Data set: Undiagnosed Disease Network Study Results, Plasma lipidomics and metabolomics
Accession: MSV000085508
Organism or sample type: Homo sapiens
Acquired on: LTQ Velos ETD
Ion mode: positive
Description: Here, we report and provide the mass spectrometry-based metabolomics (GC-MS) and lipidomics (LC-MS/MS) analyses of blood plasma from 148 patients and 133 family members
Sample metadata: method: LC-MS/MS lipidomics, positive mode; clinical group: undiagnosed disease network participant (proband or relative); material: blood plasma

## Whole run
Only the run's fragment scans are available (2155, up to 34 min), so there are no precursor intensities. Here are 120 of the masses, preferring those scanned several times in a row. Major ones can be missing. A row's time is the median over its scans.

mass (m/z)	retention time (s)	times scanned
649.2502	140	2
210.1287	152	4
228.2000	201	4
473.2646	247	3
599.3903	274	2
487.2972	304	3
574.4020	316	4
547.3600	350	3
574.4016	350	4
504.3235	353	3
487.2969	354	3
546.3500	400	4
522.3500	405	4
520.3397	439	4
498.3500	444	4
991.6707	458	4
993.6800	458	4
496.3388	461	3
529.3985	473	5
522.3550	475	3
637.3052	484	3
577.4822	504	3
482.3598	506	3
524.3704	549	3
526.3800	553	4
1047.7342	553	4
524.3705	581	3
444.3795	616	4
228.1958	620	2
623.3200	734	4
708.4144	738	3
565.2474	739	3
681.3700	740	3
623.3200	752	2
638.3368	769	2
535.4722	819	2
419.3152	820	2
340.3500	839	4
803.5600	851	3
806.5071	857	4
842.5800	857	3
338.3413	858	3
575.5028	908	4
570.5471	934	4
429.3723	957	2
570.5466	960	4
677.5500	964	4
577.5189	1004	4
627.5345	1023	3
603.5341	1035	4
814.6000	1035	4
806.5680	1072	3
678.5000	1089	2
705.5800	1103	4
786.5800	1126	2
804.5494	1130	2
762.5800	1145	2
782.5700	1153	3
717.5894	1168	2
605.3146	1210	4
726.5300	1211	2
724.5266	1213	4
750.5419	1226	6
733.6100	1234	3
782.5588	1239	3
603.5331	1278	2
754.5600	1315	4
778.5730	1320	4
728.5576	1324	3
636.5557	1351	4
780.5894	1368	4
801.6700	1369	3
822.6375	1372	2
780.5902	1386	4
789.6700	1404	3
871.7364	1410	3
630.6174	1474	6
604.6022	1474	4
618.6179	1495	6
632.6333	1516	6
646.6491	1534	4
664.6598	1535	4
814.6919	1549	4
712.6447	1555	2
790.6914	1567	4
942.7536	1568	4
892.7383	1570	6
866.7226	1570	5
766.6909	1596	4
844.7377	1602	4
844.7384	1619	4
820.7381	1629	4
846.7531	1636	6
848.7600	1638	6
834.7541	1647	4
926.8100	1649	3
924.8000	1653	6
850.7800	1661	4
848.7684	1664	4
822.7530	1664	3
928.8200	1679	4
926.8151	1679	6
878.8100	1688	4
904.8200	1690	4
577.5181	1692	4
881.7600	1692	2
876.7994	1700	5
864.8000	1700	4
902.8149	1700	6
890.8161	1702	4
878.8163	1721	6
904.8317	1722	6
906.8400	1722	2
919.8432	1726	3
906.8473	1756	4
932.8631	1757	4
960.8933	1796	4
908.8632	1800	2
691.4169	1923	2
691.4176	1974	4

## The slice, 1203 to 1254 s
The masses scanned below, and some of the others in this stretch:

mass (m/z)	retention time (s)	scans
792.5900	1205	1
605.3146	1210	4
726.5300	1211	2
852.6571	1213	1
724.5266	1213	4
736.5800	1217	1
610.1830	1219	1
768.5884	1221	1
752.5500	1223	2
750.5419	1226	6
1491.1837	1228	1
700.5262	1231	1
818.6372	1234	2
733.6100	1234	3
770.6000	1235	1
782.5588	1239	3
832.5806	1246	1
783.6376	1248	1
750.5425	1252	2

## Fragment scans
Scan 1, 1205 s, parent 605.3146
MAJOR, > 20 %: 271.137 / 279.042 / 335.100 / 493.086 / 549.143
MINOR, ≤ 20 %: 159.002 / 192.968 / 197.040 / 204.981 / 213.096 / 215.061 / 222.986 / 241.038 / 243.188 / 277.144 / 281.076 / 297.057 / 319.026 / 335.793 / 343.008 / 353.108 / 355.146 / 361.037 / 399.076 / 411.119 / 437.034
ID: Composition C33H51O6P2+; not identified further. This scan alone may not settle the call. Some main peaks are unassigned, so the spectrum may be mixed.

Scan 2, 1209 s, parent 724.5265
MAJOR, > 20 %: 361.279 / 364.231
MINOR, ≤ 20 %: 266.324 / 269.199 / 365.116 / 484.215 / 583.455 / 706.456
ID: Composition C41H75NO7P+; not identified further. Likely class: Glycerophospholipids.

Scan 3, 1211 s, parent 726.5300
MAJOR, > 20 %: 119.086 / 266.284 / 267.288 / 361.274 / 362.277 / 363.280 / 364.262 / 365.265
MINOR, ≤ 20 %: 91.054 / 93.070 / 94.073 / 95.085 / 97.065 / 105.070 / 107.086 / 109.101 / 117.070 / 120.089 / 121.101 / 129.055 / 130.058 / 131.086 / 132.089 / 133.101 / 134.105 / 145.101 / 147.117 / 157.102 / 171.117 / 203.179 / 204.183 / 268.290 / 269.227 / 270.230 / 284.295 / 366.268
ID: By mass alone: 171.117 C13H15+, 157.102 C12H13+, 147.117 C11H15+, 145.101 C11H13+, 133.101 C10H13+, 131.086 C10H11+, 129.055 C6H9O3+, 121.101 C9H13+, 119.086 C9H11+, 117.070 C9H9+, 109.101 C8H13+, 107.086 C8H11+, 105.070 C8H9+, 95.085 C7H11+, 93.070 C7H9+, 91.054 C7H7+.

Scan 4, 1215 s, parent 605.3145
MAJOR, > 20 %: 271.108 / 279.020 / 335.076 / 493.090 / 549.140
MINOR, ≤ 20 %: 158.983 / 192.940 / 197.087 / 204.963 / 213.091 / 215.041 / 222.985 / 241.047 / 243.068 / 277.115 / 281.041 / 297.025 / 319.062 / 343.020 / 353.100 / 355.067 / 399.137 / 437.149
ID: Composition C33H51O6P2+; not identified further. This scan alone may not settle the call. Some main peaks are unassigned, so the spectrum may be mixed.

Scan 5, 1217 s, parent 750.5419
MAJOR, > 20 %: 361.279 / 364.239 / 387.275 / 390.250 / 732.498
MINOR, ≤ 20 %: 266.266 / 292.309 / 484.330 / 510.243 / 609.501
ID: Best ion formula, uncertain: C43H77NO7P+. This scan alone may not settle the call.

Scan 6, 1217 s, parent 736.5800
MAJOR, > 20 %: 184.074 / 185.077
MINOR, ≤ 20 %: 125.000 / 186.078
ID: A weak lead: PC O-32:0;O, C40H82NO8P, [M+H]+.
Assigned peaks:
184.074 = C5H15NO4P+

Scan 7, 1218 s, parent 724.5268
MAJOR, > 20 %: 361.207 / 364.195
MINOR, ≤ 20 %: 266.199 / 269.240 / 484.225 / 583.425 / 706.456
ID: A weak lead: PE 36:3, C41H76NO8P, [M+H-H2O]+.

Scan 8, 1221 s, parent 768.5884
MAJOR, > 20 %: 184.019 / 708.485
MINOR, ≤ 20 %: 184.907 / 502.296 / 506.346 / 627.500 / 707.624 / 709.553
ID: Best ion formula, uncertain: C44H83NO7P+. Some main peaks are unassigned, so the spectrum may be mixed.

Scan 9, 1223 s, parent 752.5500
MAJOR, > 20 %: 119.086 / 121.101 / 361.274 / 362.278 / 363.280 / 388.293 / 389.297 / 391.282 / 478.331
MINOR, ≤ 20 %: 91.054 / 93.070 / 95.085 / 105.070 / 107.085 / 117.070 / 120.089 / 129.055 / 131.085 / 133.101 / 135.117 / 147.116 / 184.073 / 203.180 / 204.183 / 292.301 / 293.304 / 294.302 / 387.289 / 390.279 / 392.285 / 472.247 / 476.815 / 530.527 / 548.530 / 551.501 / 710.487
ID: Best ion formula, uncertain: C43H77NO7P+. The selected precursor is its M+2 isotope peak.

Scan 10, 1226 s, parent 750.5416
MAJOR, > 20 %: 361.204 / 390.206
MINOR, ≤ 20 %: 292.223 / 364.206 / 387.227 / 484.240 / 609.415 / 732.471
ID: Best ion formula, uncertain: C43H77NO7P+. Likely class: Glycerophospholipids. This scan alone may not settle the call.
Assigned peaks:
390.206 = C25H28NO3+
364.206 = C27H26N+
361.204 = C24H27NO2+•

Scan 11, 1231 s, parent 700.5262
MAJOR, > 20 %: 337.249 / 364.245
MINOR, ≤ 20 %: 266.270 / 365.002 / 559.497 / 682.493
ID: Best ion formula, uncertain: C39H75NO7P+. This scan alone may not settle the call.

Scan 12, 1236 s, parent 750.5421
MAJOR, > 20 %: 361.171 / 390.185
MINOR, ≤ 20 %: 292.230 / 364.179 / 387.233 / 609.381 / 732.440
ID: Best ion formula, uncertain: C43H77NO7P+. This scan alone may not settle the call.

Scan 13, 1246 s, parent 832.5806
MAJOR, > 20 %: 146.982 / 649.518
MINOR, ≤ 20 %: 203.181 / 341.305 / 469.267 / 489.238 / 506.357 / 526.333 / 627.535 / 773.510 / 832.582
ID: A weak lead: PC 38:4, C46H84NO8P, [M+Na]+.
Assigned peaks:
832.582 = C46H84NNaO8P+ (precursor)
773.510 = C43H75NaO8P+ (C3H9N lost)
341.305 = C21H41O3+
146.982 = C2H5NaO4P+

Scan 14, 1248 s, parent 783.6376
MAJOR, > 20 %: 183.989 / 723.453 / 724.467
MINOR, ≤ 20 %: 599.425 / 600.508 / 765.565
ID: Best ion formula, uncertain: C45H88N2O6P+. This scan alone may not settle the call.

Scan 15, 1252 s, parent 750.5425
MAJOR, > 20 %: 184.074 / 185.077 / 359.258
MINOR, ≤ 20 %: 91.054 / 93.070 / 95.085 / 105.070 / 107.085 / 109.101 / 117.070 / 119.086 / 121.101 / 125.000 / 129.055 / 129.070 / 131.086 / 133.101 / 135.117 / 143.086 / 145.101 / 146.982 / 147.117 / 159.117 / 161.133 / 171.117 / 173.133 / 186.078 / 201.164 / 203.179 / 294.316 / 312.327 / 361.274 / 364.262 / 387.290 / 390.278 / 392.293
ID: Best ion formula, uncertain: C43H77NO7P+. Likely class: Glycerophospholipids.
Assigned peaks:
392.293 = C20H43NO4P+
387.290 = C25H39O3+
361.274 = C23H37O3+
359.258 = C23H35O3+
294.316 = C20H40N+
184.074 = C5H15NO4P+
133.101 = C10H13+
131.086 = C10H11+
129.055 = C6H9O3+
119.086 = C9H11+
105.070 = C8H9+
95.085 = C7H11+
93.070 = C7H9+
91.054 = C7H7+

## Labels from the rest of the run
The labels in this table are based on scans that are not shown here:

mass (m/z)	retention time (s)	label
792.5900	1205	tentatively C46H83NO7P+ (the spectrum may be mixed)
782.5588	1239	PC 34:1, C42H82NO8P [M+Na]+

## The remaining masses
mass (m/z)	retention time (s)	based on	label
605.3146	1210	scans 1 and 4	probably C33H51O6P2+ (the spectrum may be mixed)
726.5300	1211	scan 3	unknown
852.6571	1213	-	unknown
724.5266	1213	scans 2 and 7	tentatively PE 36:3, C41H76NO8P [M+H-H2O]+
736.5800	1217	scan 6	tentatively PC O-32:0;O, C40H82NO8P [M+H]+
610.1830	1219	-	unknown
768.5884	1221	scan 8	tentatively C44H83NO7P+ (the spectrum may be mixed)
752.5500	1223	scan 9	perhaps an isotope peak of C43H77NO7P+
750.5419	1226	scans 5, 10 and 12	tentatively C43H77NO7P+
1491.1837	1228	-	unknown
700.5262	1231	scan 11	tentatively C39H75NO7P+
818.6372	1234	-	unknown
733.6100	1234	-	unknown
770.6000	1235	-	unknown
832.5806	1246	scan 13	tentatively PC 38:4, C46H84NO8P [M+Na]+
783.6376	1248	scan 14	tentatively C45H88N2O6P+
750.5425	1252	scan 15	tentatively C43H77NO7P+